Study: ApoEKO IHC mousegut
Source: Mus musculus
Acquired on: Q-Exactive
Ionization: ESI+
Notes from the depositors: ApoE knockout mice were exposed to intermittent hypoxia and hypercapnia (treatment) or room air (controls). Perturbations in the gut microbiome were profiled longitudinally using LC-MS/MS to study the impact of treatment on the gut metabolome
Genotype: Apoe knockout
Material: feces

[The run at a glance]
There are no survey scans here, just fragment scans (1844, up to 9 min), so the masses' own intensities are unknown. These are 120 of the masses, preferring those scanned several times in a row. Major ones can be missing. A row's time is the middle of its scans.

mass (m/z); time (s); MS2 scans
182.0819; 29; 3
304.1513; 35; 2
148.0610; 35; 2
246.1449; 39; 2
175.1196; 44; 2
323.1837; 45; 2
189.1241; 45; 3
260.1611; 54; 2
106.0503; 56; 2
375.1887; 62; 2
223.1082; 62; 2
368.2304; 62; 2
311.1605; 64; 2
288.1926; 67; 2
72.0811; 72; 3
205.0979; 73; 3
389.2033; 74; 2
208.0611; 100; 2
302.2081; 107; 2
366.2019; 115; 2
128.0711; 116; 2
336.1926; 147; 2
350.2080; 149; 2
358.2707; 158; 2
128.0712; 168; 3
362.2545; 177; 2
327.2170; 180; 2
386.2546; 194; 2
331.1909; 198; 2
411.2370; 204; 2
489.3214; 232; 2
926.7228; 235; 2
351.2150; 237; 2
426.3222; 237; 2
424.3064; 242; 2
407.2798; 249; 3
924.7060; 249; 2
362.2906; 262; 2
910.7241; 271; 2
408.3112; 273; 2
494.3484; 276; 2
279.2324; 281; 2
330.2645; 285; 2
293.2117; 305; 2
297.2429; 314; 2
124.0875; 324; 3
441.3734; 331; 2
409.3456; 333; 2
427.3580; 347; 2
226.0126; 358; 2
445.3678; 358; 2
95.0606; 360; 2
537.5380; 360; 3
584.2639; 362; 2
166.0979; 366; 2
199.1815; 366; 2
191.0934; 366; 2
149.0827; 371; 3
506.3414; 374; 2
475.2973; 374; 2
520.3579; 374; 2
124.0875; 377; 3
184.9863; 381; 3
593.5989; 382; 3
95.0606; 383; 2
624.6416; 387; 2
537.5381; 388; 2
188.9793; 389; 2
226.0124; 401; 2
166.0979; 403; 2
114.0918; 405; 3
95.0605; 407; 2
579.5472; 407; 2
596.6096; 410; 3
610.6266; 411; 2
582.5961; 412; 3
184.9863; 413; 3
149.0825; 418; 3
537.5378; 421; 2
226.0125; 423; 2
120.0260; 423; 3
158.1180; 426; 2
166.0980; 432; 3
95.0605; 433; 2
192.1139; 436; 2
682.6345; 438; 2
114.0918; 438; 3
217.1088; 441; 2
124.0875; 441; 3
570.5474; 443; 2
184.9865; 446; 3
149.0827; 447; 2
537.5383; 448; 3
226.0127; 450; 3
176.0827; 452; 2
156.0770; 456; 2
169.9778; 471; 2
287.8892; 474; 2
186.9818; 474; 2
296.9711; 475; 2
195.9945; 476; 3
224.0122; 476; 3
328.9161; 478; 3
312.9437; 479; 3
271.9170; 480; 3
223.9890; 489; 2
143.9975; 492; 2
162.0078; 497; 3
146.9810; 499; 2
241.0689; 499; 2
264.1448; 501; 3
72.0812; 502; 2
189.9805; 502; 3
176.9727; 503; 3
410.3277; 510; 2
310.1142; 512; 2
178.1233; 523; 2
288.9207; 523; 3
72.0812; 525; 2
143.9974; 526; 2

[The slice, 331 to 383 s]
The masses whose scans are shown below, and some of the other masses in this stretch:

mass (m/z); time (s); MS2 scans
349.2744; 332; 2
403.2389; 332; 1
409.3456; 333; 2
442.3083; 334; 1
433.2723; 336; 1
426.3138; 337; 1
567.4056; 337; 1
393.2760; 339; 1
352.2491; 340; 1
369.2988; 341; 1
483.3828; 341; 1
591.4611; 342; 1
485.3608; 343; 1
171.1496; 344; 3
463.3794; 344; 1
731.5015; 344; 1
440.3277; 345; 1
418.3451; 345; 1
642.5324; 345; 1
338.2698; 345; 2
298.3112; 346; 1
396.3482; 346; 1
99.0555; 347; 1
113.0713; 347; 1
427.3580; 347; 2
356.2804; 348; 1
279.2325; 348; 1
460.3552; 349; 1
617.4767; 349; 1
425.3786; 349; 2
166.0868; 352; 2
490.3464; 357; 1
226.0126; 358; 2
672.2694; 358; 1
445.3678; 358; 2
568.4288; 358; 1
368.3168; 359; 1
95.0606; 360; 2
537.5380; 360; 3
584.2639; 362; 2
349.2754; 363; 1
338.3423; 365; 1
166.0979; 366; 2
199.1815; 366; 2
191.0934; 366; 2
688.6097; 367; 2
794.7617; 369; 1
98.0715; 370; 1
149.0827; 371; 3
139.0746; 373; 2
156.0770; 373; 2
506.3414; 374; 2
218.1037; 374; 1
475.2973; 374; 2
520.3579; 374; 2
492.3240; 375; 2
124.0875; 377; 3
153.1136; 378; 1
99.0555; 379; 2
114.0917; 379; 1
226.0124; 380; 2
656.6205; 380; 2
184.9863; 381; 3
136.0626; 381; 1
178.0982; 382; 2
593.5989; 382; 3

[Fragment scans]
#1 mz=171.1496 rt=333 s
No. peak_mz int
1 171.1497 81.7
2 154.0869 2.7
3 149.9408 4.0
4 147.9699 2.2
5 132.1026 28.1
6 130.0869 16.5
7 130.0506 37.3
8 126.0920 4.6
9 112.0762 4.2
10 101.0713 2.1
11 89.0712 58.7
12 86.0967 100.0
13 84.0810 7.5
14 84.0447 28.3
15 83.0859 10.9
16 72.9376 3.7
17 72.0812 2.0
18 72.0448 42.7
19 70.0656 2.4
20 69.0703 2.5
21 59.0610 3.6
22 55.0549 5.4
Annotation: Likely formula C9H18N2O ([M+H]+, ion C9H19N2O+).
Peaks: 55.0549: C4H7+; 72.0448: C3H6NO+; 83.0859: C6H11+; 84.0447: C4H6NO+; 84.0810: C5H10N+; 86.0967: C5H12N+; 89.0712: C3H9N2O+; 112.0762: C6H10NO+; 126.0920: C7H12NO+; 171.1497: precursor
Structure candidates for C9H18N2O [M+H]+, most likely first: 44% 3-Cyclohexyl-1,1-dimethylurea, CN(C)C(=O)NC1CCCCC1; 56% none of these

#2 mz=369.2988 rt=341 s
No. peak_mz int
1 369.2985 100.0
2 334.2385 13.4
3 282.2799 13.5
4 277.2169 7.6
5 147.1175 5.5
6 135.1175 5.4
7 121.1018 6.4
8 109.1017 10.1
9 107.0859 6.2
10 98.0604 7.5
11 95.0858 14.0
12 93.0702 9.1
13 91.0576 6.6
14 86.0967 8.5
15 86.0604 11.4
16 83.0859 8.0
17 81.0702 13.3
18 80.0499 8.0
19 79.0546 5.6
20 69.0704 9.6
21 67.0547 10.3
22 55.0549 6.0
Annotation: Small ions: 147.1175 C11H15+, 135.1175 C10H15+, 121.1018 C9H13+, 109.1017 C8H13+, 107.0859 C8H11+, 98.0604 C5H8NO+, 95.0858 C7H11+, 93.0702 C7H9+, 86.0967 C5H12N+, 86.0604 C4H8NO+, 83.0859 C6H11+, 81.0702 C6H9+, 80.0499 C5H6N+, 79.0546 C6H7+, 69.0704 C5H9+, 67.0547 C5H7+, 55.0549 C4H7+. Often a marker: 86.0967 (leucine or isoleucine immonium); isomers are possible.

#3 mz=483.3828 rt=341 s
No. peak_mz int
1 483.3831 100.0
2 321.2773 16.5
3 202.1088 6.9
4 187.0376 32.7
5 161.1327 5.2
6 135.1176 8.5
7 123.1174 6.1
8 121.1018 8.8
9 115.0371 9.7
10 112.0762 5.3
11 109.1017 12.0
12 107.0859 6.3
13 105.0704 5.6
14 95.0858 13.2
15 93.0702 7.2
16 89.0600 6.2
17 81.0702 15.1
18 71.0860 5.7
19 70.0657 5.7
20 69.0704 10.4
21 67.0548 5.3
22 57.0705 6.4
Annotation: Small ions: 161.1327 C12H17+, 135.1176 C10H15+, 123.1174 C9H15+, 121.1018 C9H13+, 112.0762 C6H10NO+, 109.1017 C8H13+, 107.0859 C8H11+, 105.0704 C8H9+, 95.0858 C7H11+, 93.0702 C7H9+, 89.0600 C4H9O2+, 81.0702 C6H9+, 71.0860 C5H11+, 70.0657 C4H8N+, 69.0704 C5H9+, 67.0548 C5H7+, 57.0705 C4H9+. Often a marker: 89.0600 (polyethylene glycol unit), 70.0657 (proline immonium); isomers are possible.

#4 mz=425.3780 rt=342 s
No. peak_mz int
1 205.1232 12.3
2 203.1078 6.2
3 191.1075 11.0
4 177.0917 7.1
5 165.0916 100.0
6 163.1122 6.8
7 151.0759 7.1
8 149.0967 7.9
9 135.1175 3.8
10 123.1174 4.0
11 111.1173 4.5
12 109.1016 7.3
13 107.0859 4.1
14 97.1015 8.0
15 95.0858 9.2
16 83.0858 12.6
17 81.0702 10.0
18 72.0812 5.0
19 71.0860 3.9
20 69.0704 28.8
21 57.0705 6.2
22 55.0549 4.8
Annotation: Best ion formula, uncertain: C30H49O+. Much of the strong signal is not assigned to this ion.

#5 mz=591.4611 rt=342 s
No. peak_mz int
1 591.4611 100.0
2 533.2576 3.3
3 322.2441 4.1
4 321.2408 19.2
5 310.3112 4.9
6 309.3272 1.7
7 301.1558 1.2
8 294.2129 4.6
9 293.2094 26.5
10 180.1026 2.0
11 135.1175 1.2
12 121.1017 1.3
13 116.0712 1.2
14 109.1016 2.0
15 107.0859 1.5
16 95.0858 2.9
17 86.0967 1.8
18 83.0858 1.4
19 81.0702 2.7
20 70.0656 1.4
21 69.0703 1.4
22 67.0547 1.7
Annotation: Best ion formula, uncertain: C34H64NaO6+.
Peaks: 67.0547: C5H7+; 69.0703: C5H9+; 81.0702: C6H9+; 83.0858: C6H11+; 95.0858: C7H11+; 107.0859: C8H11+; 109.1016: C8H13+; 121.1017: C9H13+; 135.1175: C10H15+; 293.2094: C16H30NaO3+; 321.2408: C18H34NaO3+; 591.4611: precursor

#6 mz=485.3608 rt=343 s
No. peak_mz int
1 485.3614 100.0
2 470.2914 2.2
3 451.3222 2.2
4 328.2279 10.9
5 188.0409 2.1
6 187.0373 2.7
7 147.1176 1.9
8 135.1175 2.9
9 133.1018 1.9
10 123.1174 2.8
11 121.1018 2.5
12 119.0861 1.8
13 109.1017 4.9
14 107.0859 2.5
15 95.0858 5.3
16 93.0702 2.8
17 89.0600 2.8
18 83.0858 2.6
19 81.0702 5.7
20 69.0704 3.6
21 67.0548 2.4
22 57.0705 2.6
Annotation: Small ions: 147.1176 C11H15+, 135.1175 C10H15+, 133.1018 C10H13+, 123.1174 C9H15+, 121.1018 C9H13+, 119.0861 C9H11+, 109.1017 C8H13+, 107.0859 C8H11+, 95.0858 C7H11+, 93.0702 C7H9+, 89.0600 C4H9O2+, 83.0858 C6H11+, 81.0702 C6H9+, 69.0704 C5H9+, 67.0548 C5H7+, 57.0705 C4H9+. Often a marker: 89.0600 (polyethylene glycol unit); isomers are possible.

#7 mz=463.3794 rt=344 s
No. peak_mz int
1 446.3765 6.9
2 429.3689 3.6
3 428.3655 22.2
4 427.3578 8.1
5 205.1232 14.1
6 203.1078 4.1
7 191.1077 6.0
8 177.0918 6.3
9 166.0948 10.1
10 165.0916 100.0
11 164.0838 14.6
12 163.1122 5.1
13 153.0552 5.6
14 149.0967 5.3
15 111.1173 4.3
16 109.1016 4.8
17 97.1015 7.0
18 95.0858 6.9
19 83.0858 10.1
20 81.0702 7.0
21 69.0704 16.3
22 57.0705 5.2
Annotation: Tentatively Cc1c(C)c2c(c(C)c1O)CCC(C)(CCCC(C)CCCC(C)(O)CCCC(C)(C)O)O2 or a related isomer (C29H50O4, [M+H]+). Class: Prenol lipids.
Peaks: 57.0705: C4H9+; 69.0704: C5H9+; 81.0702: C6H9+; 83.0858: C6H11+; 95.0858: C7H11+; 97.1015: C7H13+; 109.1016: C8H13+; 111.1173: C8H15+; 149.0967: C10H13O+; 153.0552: C8H9O3+; 163.1122: C11H15O+; 164.0838: C10H12O2+•; 165.0916: C10H13O2+; 177.0918: C11H13O2+; 191.1077: C12H15O2+; 203.1078: C13H15O2+; 205.1232: C13H17O2+; 427.3578: C29H47O2+; 428.3655: C29H48O2+•
Structure candidates for C29H50O4 [M+H]+, most likely first: 15% Cc1c(C)c2c(c(C)c1O)CCC(C)(CCCC(C)CCCC(C)(O)CCCC(C)(C)O)O2; 5% Cc1c(C)c2c(c(C)c1O)CCC(C)(CCCC(C)CC(O)CC(C)CCCC(C)(C)O)O2; 80% none of these

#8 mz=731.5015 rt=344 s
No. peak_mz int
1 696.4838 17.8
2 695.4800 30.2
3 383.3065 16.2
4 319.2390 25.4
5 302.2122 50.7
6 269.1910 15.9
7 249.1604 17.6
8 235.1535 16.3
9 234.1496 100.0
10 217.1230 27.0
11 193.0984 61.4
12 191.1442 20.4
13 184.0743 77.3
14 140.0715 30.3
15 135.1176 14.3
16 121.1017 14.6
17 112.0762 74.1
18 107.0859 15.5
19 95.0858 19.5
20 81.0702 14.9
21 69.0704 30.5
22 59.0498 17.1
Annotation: Precursor loses 2 H2O to 695.4800. Small ions: 140.0715 C7H10NO2+, 135.1176 C10H15+, 121.1017 C9H13+, 112.0762 C6H10NO+, 107.0859 C8H11+, 95.0858 C7H11+, 81.0702 C6H9+, 69.0704 C5H9+, 59.0498 C3H7O+.

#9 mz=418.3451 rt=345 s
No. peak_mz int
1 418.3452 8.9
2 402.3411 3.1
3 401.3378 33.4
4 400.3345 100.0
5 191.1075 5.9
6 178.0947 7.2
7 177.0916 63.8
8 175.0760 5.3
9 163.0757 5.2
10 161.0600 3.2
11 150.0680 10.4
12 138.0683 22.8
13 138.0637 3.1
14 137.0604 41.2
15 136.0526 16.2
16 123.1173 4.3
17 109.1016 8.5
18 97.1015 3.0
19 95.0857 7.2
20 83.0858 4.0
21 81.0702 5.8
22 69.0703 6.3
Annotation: Precursor loses H2O to 400.3345. Small ions: 137.0604 C8H9O2+, 109.1016 C8H13+, 95.0857 C7H11+, 81.0702 C6H9+, 69.0703 C5H9+. Tentative formulas, best first: C24H49ClNO2+ 0.21.

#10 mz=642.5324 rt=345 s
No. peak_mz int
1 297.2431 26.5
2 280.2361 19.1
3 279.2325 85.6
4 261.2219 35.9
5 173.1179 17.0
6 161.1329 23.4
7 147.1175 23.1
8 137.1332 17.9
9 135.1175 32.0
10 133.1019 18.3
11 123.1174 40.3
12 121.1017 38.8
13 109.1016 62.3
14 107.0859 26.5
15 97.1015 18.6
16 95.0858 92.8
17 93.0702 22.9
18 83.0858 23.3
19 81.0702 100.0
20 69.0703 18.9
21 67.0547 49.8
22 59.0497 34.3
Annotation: Best ion formula, uncertain: C37H72NO7+.
Peaks: 59.0497: C3H7O+; 67.0547: C5H7+; 69.0703: C5H9+; 81.0702: C6H9+; 83.0858: C6H11+; 93.0702: C7H9+; 95.0858: C7H11+; 97.1015: C7H13+; 107.0859: C8H11+; 109.1016: C8H13+; 121.1017: C9H13+; 123.1174: C9H15+; 133.1019: C10H13+; 135.1175: C10H15+; 137.1332: C10H17+; 147.1175: C11H15+; 161.1329: C12H17+; 173.1179: C9H17O3+; 261.2219: C18H29O+; 279.2325: C18H31O2+; 297.2431: C18H33O3+

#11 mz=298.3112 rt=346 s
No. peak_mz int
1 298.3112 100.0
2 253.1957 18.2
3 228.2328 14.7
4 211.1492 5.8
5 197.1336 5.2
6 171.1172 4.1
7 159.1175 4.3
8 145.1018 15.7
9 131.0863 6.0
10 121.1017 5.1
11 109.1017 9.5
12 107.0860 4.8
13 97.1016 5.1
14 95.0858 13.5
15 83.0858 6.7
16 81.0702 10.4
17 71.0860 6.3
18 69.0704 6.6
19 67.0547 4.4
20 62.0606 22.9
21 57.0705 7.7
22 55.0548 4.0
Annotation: Best ion formula, uncertain: C19H40NO+.
Peaks: 55.0548: C4H7+; 57.0705: C4H9+; 62.0606: C2H8NO+; 67.0547: C5H7+; 69.0704: C5H9+; 71.0860: C5H11+; 81.0702: C6H9+; 83.0858: C6H11+; 95.0858: C7H11+; 97.1016: C7H13+; 107.0860: C8H11+; 109.1017: C8H13+; 121.1017: C9H13+; 228.2328: C14H30NO+; 298.3112: precursor

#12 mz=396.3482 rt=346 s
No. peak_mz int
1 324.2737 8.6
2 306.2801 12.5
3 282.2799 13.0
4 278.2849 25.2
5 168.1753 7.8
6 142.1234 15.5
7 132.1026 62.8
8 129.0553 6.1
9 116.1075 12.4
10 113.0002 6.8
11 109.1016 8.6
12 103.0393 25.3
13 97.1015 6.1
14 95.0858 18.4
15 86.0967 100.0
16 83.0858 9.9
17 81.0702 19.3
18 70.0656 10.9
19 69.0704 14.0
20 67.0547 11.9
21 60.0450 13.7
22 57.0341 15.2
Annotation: C24H45NO3, [M+H]+: FA 18:1 amide of leucine or an isomer (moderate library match). The chain is known only by its carbons and double bonds. Class: N-acyl amide.
Peaks: 67.0547: C5H7+; 69.0704: C5H9+; 70.0656: C4H8N+; 81.0702: C6H9+; 83.0858: C6H11+; 86.0967: C5H12N+; 95.0858: C7H11+; 97.1015: C7H13+; 109.1016: C8H13+; 132.1026: C6H14NO2+

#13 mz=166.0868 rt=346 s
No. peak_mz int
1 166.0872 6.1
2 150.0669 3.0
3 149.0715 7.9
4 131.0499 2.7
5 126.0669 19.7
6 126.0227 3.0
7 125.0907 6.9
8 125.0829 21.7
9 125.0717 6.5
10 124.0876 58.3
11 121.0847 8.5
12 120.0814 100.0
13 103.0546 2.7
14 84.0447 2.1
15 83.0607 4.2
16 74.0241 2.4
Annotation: Likely Phenylalanine, NC(Cc1ccccc1)C(=O)O (C9H11NO2, [M+H]+). Class: Carboxylic acids and derivatives.
Peaks: 120.0814: C8H10N+ phenylalanine immonium; 166.0872: precursor
Structure candidates for C9H11NO2 [M+H]+, most likely first: 87% Phenylalanine, NC(Cc1ccccc1)C(=O)O; 13% none of these

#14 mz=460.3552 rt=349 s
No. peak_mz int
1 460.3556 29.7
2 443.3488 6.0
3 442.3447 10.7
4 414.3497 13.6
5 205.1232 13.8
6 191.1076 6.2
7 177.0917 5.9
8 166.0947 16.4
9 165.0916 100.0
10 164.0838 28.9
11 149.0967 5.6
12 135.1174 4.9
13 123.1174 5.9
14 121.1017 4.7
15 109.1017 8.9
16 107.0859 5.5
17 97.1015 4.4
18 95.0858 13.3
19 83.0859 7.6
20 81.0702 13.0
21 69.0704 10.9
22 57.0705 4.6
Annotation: Precursor loses H2O to 442.3447, CH2O2 to 414.3497. Tentative formulas, best first: C27H46N3O3+ 0.55; C25H51NO4P+ 0.43. If right, neutral C27H45N3O3, [M+H]+. Assuming C27H46N3O3+: peaks explained: 442.3447 C27H44N3O2+, 414.3497 C26H44N3O+, 205.1232 C13H17O2+, 191.1076 C12H15O2+, 177.0917 C11H13O2+, 165.0916 C10H13O2+, 149.0967 C10H13O+, 135.1174 C10H15+, 123.1174 C9H15+, 121.1017 C9H13+, 109.1017 C8H13+, 107.0859 C8H11+, 97.1015 C7H13+, 95.0858 C7H11+, 83.0859 C6H11+, 81.0702 C6H9+, 69.0704 C5H9+, 57.0705 C4H9+.

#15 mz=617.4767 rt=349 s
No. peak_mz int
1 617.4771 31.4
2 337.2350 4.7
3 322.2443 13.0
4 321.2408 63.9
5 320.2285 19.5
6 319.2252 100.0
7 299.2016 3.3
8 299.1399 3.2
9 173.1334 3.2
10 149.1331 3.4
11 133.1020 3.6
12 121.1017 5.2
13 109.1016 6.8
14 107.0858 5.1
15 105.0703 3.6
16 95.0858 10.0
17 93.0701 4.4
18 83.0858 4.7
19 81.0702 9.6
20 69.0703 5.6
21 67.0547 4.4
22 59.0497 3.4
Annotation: Likely formula C36H66O6 ([M+Na]+, ion C36H66NaO6+).
Peaks: 67.0547: C5H7+; 69.0703: C5H9+; 81.0702: C6H9+; 83.0858: C6H11+; 93.0701: C7H9+; 95.0858: C7H11+; 107.0858: C8H11+; 109.1016: C8H13+; 121.1017: C9H13+; 319.2252: C18H32NaO3+; 321.2408: C18H34NaO3+; 337.2350: C18H34NaO4+; 617.4771: precursor

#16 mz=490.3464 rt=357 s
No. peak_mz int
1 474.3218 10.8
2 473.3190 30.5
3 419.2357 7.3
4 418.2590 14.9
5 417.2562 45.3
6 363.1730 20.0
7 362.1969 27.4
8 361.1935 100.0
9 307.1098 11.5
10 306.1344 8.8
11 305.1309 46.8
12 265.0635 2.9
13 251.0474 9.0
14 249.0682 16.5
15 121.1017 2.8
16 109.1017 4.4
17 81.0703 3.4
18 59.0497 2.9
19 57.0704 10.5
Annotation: Best ion formula, uncertain: C29H49NO3P+. Class: Benzene and substituted derivatives. This scan alone may not settle the call.
Peaks: 57.0704: C4H9+; 109.1017: C8H13+; 249.0682: C13H14O3P+; 305.1309: C17H22O3P+; 361.1935: C21H30O3P+; 417.2562: C25H38O3P+; 473.3190: C29H46O3P+
Structure candidates for C29H45O3P [M+NH4]+, most likely first: 25% bis(2,4-ditert-butylphenyl) methyl phosphite, COP(Oc1ccc(C(C)(C)C)cc1C(C)(C)C)Oc1ccc(C(C)(C)C)cc1C(C)(C)C; 7% CC(C)(C)c1ccc(OP(C)(=O)Oc2ccc(C(C)(C)C)cc2C(C)(C)C)c(C(C)(C)C)c1; 68% none of these

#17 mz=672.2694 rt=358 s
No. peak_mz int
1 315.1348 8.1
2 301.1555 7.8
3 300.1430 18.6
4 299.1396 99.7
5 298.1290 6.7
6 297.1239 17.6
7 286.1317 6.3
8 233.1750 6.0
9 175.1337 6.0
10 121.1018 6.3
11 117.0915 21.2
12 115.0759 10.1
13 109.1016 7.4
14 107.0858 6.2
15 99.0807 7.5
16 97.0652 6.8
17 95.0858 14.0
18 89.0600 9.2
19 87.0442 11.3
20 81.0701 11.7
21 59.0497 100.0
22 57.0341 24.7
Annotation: Small ions: 121.1018 C9H13+, 117.0915 C6H13O2+, 115.0759 C6H11O2+, 109.1016 C8H13+, 107.0858 C8H11+, 99.0807 C6H11O+, 97.0652 C6H9O+, 95.0858 C7H11+, 89.0600 C4H9O2+, 87.0442 C4H7O2+, 81.0701 C6H9+, 59.0497 C3H7O+, 57.0341 C3H5O+.

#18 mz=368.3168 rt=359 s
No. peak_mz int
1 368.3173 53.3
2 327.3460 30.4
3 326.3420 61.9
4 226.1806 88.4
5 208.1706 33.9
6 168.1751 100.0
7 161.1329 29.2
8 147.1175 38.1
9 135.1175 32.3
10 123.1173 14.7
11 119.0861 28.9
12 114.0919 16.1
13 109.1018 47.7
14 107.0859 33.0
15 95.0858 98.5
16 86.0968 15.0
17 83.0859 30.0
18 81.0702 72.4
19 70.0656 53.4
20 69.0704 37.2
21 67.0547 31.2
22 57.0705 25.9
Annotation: Best ion formula, uncertain: C22H42NO3+.
Peaks: 57.0705: C4H9+; 67.0547: C5H7+; 69.0704: C5H9+; 70.0656: C4H8N+; 81.0702: C6H9+; 83.0859: C6H11+; 86.0968: C5H12N+; 95.0858: C7H11+; 107.0859: C8H11+; 109.1018: C8H13+; 114.0919: C6H12NO+; 119.0861: C9H11+; 123.1173: C9H15+; 135.1175: C10H15+; 147.1175: C11H15+; 161.1329: C12H17+; 168.1751: C11H22N+; 208.1706: C13H22NO+; 226.1806: C13H24NO2+; 368.3173: precursor

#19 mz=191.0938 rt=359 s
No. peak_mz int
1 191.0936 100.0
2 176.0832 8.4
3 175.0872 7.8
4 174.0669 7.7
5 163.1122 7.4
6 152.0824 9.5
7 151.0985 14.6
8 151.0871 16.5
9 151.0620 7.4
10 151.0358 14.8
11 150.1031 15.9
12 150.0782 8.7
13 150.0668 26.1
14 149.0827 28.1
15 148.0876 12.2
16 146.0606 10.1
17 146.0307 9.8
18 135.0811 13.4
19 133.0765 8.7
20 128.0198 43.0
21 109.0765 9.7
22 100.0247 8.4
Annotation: Best ion formula, uncertain: C9H11N4O+.
Peaks: 109.0765: C6H9N2+; 133.0765: C8H9N2+; 148.0876: C8H10N3+; 149.0827: C7H9N4+; 150.0668: C7H8N3O+; 151.0620: C6H7N4O+; 151.0871: C8H11N2O+; 152.0824: C7H10N3O+; 174.0669: C9H8N3O+; 191.0936: precursor

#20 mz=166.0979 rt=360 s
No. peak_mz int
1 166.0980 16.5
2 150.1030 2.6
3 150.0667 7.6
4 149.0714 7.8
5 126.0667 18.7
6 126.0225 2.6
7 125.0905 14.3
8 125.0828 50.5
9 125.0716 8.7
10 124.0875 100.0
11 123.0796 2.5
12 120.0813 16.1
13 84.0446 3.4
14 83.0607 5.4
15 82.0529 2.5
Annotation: Likely formula C8H11N3O ([M+H]+, ion C8H12N3O+).
Peaks: 83.0607: C4H7N2+; 124.0875: C6H10N3+; 125.0716: C6H9N2O+; 126.0667: C5H8N3O+; 149.0714: C8H9N2O+; 150.0667: C7H8N3O+; 166.0980: precursor
Structure candidates for C8H11N3O [M+H]+, most likely first: 9% N-(2,5-dimethylpyrimidin-4-yl)acetamide, CC(=O)Nc1nc(C)ncc1C (in silico); 4% CC(=O)Nc1cnc(C)nc1C (in silico); 4% CC(=O)Nc1nc(C)cnc1C (in silico); 83% none of these

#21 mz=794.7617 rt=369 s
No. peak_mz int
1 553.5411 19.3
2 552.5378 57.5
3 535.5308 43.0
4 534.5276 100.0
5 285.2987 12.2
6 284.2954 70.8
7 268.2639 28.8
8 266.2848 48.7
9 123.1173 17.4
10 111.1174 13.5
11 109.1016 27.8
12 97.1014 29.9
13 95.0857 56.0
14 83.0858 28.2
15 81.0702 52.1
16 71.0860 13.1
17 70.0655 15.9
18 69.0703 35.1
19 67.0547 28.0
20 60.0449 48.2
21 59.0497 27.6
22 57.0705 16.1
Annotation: Likely formula C50H99NO5 ([M+H]+, ion C50H100NO5+). Class: Fatty Acyls.
Peaks: 57.0705: C4H9+; 59.0497: C3H7O+; 60.0449: C2H6NO+; 67.0547: C5H7+; 69.0703: C5H9+; 70.0655: C4H8N+; 71.0860: C5H11+; 81.0702: C6H9+; 83.0858: C6H11+; 95.0857: C7H11+; 97.1014: C7H13+; 109.1016: C8H13+; 111.1174: C8H15+; 123.1173: C9H15+; 266.2848: C18H36N+; 268.2639: C17H34NO+; 284.2954: C18H38NO+; 534.5276: C35H68NO2+; 552.5378: C35H70NO3+

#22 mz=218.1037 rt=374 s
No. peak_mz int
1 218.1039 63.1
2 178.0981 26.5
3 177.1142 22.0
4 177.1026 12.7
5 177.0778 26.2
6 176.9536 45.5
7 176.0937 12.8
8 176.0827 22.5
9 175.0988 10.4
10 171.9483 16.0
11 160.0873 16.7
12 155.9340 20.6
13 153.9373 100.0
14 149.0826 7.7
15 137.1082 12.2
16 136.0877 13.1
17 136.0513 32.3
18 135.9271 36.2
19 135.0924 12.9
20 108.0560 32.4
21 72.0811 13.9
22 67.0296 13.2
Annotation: Precursor loses C2H2O to 176.0937, HNCO to 175.0988. Small ions: 160.0873 C9H10N3+, 149.0826 C7H9N4+, 136.0877 C7H10N3+, 135.0924 C8H11N2+, 108.0560 C5H6N3+, 72.0811 C4H10N+, 67.0296 C3H3N2+.

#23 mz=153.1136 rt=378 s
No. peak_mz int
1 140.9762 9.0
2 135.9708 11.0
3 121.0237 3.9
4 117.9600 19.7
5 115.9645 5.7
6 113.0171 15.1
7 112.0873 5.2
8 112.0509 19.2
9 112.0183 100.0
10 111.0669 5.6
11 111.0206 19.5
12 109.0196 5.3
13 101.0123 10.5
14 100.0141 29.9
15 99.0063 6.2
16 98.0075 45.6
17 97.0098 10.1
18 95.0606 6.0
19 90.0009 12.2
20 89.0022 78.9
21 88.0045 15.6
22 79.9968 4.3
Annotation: Best ion formula, uncertain: C7H13N4+. Much of the strong signal is not assigned to this ion.

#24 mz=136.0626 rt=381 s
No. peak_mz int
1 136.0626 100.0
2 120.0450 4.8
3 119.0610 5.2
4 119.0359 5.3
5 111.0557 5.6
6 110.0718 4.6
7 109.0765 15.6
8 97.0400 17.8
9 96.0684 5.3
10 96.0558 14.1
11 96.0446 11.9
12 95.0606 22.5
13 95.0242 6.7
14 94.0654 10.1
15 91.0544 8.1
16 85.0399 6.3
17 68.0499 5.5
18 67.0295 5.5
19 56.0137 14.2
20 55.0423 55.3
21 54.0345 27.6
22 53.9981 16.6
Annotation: Best ion formula, uncertain: C5H6N5+.

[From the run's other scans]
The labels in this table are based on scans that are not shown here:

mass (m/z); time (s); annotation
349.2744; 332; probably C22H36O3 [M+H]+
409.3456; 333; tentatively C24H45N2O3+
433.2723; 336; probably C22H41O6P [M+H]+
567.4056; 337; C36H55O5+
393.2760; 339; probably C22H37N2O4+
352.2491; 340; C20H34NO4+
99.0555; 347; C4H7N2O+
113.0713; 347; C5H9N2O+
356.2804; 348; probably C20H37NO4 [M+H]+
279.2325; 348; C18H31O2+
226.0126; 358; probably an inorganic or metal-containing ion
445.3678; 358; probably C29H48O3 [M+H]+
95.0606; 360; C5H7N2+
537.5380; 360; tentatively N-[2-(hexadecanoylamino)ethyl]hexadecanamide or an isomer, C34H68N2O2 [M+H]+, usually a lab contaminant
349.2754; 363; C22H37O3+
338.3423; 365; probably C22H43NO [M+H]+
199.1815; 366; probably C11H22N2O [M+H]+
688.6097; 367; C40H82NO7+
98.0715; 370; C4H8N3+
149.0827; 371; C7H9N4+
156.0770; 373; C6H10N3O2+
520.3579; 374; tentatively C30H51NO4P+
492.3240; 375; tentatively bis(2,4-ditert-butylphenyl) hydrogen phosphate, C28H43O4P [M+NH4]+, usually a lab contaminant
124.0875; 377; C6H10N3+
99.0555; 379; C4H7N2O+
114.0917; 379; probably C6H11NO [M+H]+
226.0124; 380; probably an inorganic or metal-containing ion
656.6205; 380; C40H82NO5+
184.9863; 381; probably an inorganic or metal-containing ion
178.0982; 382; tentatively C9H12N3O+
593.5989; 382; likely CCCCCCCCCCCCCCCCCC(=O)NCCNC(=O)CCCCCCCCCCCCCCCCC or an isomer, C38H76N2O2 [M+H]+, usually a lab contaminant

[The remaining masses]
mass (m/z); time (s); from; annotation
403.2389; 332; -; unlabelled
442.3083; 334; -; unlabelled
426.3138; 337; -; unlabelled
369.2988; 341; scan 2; unlabelled
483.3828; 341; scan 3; unlabelled
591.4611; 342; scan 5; tentatively C34H64NaO6+
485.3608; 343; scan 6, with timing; probably [M+Na]+ of the molecule that gives 463.3794 (C29H50O4)
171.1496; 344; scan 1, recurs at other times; probably C9H18N2O [M+H]+ (perhaps background, or a peak's tail)
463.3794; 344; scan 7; tentatively Cc1c(C)c2c(c(C)c1O)CCC(C)(CCCC(C)CCCC(C)(O)CCCC(C)(C)O)O2 or an isomer, C29H50O4 [M+H]+
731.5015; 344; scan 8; unlabelled
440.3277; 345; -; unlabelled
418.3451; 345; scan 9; unlabelled
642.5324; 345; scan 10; tentatively C37H72NO7+
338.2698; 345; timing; probably [M+H-H2O]+ of the molecule that gives 356.2804 (C20H37NO4)
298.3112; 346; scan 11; tentatively C19H40NO+
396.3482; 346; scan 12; tentatively FA 18:1 amide of leucine or an isomer, C24H45NO3 [M+H]+
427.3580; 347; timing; probably [M+H-2H2O]+ of the molecule that gives 463.3794 (C29H50O4)
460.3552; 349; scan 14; unlabelled
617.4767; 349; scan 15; probably C36H66O6 [M+Na]+
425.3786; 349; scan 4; tentatively C30H49O+ (the spectrum may be mixed)
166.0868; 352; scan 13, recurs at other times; likely Phenylalanine, C9H11NO2 [M+H]+ (perhaps background, or a peak's tail)
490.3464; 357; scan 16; tentatively C29H49NO3P+
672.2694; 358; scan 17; unlabelled
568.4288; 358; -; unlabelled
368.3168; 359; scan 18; tentatively C22H42NO3+
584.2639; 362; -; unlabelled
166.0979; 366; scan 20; probably C8H11N3O [M+H]+
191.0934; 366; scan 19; tentatively C9H11N4O+
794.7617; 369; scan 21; probably C50H99NO5 [M+H]+
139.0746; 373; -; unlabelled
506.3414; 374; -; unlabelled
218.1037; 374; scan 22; unlabelled
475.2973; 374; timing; probably [M+H]+ of the molecule that gives 492.3240 (C28H43O4P), usually a lab contaminant
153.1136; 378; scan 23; tentatively C7H13N4+ (the spectrum may be mixed)
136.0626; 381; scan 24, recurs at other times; tentatively C5H6N5+ (perhaps background, or a peak's tail)

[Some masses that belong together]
- At 344 s, 3 masses probably come from one molecule, tentatively Cc1c(C)c2c(c(C)c1O)CCC(C)(CCCC(C)CCCC(C)(O)CCCC(C)(C)O)O2 or an isomer (C29H50O4): 463.3794 [M+H]+, 485.3608 [M+Na]+ and 427.3580 [M+H-2H2O]+.
- At 348 s, 2 masses probably come from one molecule, C20H37NO4: 356.2804 [M+H]+ and 338.2698 [M+H-H2O]+.
- At 375 s, 2 masses probably come from one molecule, tentatively bis(2,4-ditert-butylphenyl) hydrogen phosphate (C28H43O4P), usually a lab contaminant: 492.3240 [M+NH4]+ and 475.2973 [M+H]+.